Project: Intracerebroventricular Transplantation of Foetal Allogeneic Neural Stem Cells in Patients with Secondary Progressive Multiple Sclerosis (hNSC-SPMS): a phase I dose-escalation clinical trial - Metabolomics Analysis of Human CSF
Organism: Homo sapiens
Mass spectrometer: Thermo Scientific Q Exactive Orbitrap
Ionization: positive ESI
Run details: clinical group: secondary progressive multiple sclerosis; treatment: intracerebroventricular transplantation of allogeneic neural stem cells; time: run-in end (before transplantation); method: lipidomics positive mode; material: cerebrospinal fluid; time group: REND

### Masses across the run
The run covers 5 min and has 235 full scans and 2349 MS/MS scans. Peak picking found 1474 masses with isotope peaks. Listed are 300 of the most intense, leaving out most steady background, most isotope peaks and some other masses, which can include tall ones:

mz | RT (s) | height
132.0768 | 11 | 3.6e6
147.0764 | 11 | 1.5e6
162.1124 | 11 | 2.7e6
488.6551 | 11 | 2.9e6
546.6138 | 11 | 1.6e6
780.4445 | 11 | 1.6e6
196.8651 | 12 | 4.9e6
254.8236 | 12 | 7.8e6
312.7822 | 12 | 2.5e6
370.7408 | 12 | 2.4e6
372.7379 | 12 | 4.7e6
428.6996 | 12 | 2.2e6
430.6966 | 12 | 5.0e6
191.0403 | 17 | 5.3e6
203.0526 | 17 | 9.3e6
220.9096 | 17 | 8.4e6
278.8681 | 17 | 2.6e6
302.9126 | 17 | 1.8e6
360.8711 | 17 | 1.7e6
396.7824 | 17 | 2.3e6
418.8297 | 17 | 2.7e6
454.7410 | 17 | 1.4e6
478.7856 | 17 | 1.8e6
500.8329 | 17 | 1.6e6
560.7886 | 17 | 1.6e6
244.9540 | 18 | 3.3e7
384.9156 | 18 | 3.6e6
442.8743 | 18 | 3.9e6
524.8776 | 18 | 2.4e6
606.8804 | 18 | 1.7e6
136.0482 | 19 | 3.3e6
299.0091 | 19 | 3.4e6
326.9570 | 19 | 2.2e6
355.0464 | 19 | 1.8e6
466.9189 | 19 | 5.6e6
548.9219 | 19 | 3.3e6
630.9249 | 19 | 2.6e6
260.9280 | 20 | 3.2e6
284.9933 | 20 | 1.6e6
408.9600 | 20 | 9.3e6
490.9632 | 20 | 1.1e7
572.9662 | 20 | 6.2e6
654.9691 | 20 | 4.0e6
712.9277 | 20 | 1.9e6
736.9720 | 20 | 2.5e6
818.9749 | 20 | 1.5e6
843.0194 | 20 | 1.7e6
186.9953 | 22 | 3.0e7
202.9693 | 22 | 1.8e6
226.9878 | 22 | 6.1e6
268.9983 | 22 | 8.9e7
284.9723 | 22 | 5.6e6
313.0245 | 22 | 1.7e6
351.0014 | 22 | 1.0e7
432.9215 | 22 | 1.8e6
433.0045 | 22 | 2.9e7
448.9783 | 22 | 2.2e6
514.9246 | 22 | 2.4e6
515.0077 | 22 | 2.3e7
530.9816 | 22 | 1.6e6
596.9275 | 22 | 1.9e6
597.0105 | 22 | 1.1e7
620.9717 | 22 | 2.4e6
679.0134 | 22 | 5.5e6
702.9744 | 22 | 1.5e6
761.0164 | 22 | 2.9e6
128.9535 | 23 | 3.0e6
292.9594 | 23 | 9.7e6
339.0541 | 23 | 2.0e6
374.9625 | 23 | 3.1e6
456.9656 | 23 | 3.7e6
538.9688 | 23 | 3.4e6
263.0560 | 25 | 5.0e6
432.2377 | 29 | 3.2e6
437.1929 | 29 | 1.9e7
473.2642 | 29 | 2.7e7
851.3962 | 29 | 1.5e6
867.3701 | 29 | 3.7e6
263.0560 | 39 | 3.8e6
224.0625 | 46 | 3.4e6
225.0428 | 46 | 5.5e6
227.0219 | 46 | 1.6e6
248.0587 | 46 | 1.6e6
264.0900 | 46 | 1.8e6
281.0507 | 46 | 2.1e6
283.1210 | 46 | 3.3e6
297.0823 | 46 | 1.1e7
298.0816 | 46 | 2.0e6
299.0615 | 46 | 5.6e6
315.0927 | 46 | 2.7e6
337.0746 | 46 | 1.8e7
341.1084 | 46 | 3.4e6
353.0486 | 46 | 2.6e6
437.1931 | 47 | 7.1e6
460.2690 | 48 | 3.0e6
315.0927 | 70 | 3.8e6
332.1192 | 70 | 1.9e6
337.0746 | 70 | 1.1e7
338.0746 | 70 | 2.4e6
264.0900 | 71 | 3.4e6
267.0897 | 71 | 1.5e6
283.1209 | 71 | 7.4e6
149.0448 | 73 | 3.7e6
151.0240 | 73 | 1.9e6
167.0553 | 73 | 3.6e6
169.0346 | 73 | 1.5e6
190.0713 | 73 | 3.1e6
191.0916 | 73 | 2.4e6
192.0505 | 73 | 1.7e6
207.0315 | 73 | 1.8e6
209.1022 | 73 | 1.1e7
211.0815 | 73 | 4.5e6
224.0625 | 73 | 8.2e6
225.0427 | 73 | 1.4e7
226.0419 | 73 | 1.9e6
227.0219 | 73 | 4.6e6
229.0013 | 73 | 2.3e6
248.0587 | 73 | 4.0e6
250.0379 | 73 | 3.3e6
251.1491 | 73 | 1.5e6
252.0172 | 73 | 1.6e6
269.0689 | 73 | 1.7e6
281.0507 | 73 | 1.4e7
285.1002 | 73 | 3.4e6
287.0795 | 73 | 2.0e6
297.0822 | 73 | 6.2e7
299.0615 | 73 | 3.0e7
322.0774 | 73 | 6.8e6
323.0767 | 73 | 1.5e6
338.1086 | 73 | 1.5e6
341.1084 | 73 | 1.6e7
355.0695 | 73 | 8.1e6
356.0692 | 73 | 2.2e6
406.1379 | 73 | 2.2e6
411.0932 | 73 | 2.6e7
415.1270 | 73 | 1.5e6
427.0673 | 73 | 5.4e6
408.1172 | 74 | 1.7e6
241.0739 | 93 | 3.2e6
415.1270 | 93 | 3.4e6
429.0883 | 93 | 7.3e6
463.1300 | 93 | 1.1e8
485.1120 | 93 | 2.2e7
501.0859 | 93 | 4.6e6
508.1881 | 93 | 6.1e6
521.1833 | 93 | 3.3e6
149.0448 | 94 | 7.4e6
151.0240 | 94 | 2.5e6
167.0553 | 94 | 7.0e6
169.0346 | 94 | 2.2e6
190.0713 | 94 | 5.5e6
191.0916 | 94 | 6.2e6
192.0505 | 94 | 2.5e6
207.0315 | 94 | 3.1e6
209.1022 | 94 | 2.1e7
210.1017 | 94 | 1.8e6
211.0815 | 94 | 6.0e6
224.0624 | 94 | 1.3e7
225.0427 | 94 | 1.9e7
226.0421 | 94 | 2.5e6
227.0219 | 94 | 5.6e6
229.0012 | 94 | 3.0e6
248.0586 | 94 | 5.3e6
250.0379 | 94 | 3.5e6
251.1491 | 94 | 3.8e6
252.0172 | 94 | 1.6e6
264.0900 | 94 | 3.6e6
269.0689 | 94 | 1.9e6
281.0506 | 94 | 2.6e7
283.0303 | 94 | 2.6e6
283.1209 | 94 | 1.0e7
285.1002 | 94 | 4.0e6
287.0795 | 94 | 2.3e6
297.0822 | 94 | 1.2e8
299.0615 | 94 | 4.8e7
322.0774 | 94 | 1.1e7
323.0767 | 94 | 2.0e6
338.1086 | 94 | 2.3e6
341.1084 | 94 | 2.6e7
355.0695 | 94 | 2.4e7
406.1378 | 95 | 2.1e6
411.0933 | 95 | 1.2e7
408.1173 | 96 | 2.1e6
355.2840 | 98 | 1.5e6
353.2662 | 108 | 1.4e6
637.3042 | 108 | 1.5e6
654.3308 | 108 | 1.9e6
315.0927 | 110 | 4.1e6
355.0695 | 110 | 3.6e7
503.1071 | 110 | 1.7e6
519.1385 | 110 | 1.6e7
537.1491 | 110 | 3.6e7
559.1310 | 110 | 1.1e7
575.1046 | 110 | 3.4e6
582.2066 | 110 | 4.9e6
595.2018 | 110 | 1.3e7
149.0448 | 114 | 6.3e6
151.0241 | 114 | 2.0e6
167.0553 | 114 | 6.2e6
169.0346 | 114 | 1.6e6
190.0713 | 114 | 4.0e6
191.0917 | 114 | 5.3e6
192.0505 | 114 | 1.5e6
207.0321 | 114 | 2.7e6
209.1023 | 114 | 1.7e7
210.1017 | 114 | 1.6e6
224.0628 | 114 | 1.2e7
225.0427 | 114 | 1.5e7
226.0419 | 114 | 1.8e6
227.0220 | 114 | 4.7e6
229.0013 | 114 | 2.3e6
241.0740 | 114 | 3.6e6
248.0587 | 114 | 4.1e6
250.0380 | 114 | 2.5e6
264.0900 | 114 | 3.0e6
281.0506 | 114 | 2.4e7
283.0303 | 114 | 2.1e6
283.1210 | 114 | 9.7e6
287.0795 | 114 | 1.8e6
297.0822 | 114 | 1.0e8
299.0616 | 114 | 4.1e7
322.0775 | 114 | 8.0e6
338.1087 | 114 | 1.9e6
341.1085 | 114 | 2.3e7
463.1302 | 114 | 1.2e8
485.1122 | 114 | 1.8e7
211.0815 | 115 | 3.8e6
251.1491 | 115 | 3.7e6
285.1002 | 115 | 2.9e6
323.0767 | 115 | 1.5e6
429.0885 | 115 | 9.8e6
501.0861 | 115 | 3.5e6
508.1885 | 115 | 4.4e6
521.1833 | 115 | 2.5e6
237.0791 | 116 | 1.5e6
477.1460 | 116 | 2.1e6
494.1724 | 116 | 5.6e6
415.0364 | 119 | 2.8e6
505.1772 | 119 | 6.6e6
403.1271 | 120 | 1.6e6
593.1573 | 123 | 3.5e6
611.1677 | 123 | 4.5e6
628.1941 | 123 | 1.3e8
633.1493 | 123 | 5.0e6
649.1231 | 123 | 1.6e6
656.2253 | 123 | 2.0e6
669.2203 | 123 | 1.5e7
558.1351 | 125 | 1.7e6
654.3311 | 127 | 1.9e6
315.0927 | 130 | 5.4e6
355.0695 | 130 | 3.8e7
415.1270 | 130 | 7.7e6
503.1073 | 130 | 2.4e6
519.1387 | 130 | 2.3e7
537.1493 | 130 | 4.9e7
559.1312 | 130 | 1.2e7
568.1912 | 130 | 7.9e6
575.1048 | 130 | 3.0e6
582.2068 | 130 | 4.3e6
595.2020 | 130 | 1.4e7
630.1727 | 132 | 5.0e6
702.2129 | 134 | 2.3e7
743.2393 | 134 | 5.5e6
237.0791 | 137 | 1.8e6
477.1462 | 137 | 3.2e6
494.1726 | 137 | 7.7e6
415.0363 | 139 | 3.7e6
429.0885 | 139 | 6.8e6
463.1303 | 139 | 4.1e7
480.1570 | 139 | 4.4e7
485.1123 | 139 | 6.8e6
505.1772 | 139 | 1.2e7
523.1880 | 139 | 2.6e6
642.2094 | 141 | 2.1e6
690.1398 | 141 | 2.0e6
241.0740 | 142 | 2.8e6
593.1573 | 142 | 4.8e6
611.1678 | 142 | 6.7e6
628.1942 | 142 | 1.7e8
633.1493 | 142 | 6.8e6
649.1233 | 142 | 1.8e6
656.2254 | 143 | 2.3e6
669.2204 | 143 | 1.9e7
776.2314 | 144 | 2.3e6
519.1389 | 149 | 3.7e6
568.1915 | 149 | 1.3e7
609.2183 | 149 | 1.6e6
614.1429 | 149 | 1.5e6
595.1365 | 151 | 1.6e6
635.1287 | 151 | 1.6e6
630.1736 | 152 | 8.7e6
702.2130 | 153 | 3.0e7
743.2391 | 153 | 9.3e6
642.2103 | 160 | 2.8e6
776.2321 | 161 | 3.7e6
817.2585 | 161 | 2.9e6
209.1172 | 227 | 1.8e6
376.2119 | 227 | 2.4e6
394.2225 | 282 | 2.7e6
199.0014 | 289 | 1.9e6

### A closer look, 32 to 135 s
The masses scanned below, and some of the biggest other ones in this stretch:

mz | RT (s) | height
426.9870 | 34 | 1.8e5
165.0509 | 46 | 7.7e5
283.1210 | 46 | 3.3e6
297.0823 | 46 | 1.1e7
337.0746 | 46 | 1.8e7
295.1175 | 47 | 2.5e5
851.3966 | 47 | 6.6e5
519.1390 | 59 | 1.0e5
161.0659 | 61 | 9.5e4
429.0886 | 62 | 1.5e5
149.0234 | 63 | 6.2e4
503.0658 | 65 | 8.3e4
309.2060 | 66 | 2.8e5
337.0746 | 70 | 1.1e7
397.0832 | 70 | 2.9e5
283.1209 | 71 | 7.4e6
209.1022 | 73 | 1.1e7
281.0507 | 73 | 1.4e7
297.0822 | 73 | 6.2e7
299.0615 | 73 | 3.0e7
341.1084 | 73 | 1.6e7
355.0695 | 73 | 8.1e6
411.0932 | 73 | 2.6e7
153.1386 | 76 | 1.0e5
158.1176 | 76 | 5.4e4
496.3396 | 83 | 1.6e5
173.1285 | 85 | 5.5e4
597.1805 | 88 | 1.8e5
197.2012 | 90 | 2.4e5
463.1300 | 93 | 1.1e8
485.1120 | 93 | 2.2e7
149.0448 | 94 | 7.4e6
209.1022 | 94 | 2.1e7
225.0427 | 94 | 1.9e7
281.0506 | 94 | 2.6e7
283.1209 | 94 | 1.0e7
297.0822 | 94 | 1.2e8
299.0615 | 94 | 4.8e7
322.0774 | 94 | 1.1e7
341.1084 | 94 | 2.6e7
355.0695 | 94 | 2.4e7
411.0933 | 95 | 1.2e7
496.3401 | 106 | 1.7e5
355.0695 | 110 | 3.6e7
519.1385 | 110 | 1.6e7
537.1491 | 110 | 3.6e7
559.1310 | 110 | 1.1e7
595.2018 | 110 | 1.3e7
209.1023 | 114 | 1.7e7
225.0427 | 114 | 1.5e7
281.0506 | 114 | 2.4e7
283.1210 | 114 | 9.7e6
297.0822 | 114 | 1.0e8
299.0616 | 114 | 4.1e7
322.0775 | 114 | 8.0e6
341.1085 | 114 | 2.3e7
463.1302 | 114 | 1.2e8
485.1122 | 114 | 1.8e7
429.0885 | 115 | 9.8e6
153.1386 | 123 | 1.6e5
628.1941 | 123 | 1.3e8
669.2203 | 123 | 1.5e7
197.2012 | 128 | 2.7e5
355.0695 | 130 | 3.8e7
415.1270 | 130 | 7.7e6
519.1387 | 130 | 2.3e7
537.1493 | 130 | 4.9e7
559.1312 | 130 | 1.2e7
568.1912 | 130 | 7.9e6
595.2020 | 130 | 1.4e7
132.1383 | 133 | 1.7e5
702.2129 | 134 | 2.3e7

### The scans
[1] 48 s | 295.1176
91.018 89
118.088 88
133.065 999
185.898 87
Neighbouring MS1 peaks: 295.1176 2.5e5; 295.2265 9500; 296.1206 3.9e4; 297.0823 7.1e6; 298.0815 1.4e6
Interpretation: Composition C15H19O6+; not identified further.
Annotated peaks:
- 133.065 = C9H9O+ (loss of C6H10O5)

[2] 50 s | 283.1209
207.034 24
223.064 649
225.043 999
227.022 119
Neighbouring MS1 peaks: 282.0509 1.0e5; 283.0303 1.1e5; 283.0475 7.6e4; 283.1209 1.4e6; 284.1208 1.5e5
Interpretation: Reads as siloxane background ion.

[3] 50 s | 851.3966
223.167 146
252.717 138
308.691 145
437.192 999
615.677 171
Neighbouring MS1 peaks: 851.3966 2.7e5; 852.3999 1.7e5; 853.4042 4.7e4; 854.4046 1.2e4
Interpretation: Tentative composition C48H60NaO12+.
Annotated peaks:
- 437.192 = C33H25O+
- 223.167 = C12H24NaO2+

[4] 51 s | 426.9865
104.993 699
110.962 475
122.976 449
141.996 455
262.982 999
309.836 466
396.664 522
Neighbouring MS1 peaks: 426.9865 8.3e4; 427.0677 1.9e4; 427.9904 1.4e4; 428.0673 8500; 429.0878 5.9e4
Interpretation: Reads as inorganic or metal-containing ion.

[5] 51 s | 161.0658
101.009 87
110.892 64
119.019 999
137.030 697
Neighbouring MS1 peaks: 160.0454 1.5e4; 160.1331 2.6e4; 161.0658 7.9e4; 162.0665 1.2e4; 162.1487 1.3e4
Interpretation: Likely magnesium adduct ion: MgC5H13O4+. This scan alone may not settle the call.

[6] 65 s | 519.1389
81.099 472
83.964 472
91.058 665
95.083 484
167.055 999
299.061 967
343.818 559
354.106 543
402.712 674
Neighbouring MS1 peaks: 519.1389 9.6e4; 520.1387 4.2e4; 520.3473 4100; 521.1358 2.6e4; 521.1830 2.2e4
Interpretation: Reads as siloxane background ion. This scan alone may not settle the call.

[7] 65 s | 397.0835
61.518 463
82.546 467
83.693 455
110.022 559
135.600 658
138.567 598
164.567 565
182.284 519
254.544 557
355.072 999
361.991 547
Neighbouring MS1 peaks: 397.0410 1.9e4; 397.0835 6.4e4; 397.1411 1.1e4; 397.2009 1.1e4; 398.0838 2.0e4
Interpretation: Reads as siloxane background ion. This scan alone may not settle the call.

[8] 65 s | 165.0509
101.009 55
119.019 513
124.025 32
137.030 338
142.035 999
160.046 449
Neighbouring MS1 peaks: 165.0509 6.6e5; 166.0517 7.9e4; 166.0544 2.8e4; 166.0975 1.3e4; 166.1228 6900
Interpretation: Likely magnesium adduct ion: MgC6H9N2O2+.

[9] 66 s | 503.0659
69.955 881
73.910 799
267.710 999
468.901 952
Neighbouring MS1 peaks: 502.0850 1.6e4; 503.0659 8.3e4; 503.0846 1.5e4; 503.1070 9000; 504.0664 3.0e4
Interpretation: Reads as inorganic or metal-containing ion.

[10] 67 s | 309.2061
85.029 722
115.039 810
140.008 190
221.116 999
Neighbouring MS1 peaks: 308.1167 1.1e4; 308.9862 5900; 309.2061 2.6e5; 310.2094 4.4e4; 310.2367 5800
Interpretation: Tentative composition C18H29O4+. This scan alone may not settle the call.
Annotated peaks:
- 115.039 = C5H7O3+ (loss of C13H22O)
- 85.029 = C4H5O2+

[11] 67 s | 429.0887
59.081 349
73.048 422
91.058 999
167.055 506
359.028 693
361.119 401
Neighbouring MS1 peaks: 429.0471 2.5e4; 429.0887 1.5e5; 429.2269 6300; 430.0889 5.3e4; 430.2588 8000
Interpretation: Reads as siloxane background ion.

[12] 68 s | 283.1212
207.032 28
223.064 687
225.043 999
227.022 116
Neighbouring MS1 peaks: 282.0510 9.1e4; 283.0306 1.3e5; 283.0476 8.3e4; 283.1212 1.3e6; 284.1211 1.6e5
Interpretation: Reads as siloxane background ion.

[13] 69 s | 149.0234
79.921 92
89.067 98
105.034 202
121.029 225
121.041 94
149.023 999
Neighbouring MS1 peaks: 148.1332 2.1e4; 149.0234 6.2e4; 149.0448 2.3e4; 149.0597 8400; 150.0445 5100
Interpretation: Composition C8H5O3+; not identified further.
Annotated peaks:
- 149.023 = precursor
- 121.029 = C7H5O2+ (loss of CO)
- 105.034 = C7H5O+ (loss of CO2)

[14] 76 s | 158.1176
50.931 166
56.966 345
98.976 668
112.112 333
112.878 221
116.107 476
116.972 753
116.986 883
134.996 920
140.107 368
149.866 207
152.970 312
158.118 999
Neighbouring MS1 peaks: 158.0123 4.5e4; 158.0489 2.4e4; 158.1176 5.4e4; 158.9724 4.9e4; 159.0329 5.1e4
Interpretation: Tentative composition C8H16NO2+. Some main peaks are unassigned, so the spectrum may be mixed. The spectrum may be mixed.

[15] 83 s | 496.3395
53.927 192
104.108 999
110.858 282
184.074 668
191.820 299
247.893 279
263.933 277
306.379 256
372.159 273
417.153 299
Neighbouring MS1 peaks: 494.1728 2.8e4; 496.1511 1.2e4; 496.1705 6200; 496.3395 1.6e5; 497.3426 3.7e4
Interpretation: Lipid: LPC 16:0 (C24H50NO7P, [M+H]+).
Annotated peaks:
- 184.074 = C5H15NO4P+
- 104.108 = C5H14NO+

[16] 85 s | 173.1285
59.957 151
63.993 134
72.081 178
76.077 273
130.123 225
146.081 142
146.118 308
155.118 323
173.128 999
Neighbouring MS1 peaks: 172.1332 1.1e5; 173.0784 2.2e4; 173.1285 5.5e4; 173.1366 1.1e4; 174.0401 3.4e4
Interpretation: Composition C8H17N2O2+; not identified further.
Annotated peaks:
- 173.128 = precursor
- 155.118 = C8H15N2O+ (loss of H2O)
- 146.118 = C7H16NO2+ (loss of HCN)
- 130.123 = C7H16NO+ (loss of HNCO)
- 76.077 = C3H10NO+ (loss of C5H7NO)
- 72.081 = C4H10N+ (loss of C4H7NO2)

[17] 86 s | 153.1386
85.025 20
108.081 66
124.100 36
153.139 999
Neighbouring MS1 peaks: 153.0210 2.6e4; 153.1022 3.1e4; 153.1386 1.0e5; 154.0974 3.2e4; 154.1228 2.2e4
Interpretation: Composition C9H17N2+; not identified further.
Annotated peaks:
- 153.139 = precursor
- 108.081 = C7H10N+ (loss of C2H7N)

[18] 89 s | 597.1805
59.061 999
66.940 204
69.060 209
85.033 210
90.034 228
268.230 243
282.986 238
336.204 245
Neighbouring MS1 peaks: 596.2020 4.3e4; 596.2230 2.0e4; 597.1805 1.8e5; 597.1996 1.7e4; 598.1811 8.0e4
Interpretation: Unassigned.

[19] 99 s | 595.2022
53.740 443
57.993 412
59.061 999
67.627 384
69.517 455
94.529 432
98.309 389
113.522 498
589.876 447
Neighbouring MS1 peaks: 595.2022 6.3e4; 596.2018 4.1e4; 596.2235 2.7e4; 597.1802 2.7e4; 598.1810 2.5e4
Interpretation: Tentative composition C28H28N8NaO6+. Some main peaks are unassigned, so the spectrum may be mixed.

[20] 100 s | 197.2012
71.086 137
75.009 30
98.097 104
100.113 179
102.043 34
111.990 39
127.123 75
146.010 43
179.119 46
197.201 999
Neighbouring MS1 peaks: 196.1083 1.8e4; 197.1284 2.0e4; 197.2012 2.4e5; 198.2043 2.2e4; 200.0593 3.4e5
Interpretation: Composition C12H25N2+; not identified further.
Annotated peaks:
- 197.201 = precursor
- 127.123 = C7H15N2+ (loss of C5H10)
- 100.113 = C6H14N+ (loss of C6H11N)
- 98.097 = C6H12N+ (loss of C6H13N)
- 71.086 = C5H11+ (loss of C7H14N2)

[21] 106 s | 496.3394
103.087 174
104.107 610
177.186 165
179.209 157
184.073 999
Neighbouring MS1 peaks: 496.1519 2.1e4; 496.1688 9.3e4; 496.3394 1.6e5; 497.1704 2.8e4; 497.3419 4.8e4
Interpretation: lysophosphatidylcholine; LPC 16:0; C24H50NO7P; [M+H]+.
Annotated peaks:
- 184.073 = C5H15NO4P+
- 104.107 = C5H14NO+

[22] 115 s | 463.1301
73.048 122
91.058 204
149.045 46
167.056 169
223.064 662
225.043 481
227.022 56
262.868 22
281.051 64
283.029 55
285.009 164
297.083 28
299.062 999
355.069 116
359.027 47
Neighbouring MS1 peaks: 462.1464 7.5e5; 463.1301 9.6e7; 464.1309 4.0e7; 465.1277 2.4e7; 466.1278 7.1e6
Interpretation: Reads as siloxane background ion.

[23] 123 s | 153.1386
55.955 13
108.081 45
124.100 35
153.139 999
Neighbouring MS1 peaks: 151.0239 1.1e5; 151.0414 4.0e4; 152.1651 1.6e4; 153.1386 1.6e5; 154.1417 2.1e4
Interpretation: Composition C9H17N2+; not identified further.
Annotated peaks:
- 153.139 = precursor
- 108.081 = C7H10N+ (loss of C2H7N)

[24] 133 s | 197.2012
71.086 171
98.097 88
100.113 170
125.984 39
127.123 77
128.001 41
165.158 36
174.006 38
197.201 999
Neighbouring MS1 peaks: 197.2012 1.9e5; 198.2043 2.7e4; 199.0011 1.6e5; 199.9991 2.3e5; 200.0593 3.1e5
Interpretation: Composition C12H25N2+; not identified further.
Annotated peaks:
- 197.201 = precursor
- 127.123 = C7H15N2+ (loss of C5H10)
- 100.113 = C6H14N+ (loss of C6H11N)
- 98.097 = C6H12N+ (loss of C6H13N)
- 71.086 = C5H11+ (loss of C7H14N2)

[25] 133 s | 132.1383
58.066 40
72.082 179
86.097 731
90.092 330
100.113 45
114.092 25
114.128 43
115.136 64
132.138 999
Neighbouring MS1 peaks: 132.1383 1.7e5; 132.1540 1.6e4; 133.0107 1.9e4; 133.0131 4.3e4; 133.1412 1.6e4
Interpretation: Composition C7H18NO+; not identified further. Likely class: Organonitrogen compounds.
Annotated peaks:
- 132.138 = precursor
- 114.128 = C7H16N+ (loss of H2O)
- 100.113 = C6H14N+ (loss of CH4O)
- 90.092 = C4H12NO+ (loss of C3H6)
- 86.097 = C5H12N+ (loss of C2H6O)
- 72.082 = C4H10N+ (loss of C3H8O)
- 58.066 = C3H8N+ (loss of C4H10O)

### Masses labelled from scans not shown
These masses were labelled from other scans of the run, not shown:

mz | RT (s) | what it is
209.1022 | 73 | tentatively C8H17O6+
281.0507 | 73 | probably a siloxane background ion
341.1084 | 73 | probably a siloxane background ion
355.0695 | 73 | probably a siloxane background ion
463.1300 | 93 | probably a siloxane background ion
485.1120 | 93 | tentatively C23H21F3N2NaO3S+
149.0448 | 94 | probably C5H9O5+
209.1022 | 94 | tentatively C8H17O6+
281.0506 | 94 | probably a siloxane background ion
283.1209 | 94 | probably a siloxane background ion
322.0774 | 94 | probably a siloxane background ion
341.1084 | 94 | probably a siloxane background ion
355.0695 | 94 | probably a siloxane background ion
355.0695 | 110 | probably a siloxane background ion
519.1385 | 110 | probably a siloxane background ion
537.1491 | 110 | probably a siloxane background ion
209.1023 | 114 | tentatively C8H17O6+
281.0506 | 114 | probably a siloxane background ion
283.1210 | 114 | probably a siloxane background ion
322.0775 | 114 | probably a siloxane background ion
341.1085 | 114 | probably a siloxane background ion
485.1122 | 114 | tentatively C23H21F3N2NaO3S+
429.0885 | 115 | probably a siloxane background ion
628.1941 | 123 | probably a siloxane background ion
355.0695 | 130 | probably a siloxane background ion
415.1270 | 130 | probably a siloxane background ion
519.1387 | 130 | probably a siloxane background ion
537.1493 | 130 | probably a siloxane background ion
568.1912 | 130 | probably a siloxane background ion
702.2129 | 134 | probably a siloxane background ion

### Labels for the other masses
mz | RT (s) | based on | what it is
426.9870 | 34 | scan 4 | probably an inorganic or metal-containing ion
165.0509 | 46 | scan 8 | probably a magnesium adduct ion
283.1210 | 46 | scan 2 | probably a siloxane background ion
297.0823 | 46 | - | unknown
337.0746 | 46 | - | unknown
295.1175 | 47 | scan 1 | C15H19O6+
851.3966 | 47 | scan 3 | tentatively C48H60NaO12+
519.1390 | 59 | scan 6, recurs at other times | probably a siloxane background ion (perhaps background, or a peak's tail)
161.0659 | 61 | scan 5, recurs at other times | probably a magnesium adduct ion (perhaps background, or a peak's tail)
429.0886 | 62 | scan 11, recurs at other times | probably a siloxane background ion (perhaps background, or a peak's tail)
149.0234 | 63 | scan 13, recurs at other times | C8H5O3+ (perhaps background, or a peak's tail)
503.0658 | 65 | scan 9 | probably an inorganic or metal-containing ion
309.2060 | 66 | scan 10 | tentatively C18H29O4+
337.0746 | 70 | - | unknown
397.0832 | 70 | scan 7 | probably a siloxane background ion
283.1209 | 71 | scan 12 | probably a siloxane background ion
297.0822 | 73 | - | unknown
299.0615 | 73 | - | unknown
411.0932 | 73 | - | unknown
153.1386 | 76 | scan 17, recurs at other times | C9H17N2+ (perhaps background, or a peak's tail)
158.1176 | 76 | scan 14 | tentatively C8H16NO2+ (the spectrum may be mixed)
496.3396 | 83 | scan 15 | LPC 16:0, C24H50NO7P [M+H]+
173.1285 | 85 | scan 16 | C8H17N2O2+
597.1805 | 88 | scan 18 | unknown
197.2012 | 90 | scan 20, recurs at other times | C12H25N2+ (perhaps background, or a peak's tail)
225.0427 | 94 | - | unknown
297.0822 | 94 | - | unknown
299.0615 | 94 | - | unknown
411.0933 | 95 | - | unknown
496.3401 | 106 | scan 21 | LPC 16:0, C24H50NO7P [M+H]+
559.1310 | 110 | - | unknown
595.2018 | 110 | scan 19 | tentatively C28H28N8NaO6+ (the spectrum may be mixed)
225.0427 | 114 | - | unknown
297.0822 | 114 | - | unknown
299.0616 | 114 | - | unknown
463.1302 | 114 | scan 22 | probably a siloxane background ion
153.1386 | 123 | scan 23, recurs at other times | C9H17N2+ (perhaps background, or a peak's tail)
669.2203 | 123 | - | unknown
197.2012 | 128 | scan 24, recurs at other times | C12H25N2+ (perhaps background, or a peak's tail)
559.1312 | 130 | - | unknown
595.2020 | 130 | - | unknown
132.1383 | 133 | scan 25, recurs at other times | C7H18NO+ (perhaps background, or a peak's tail)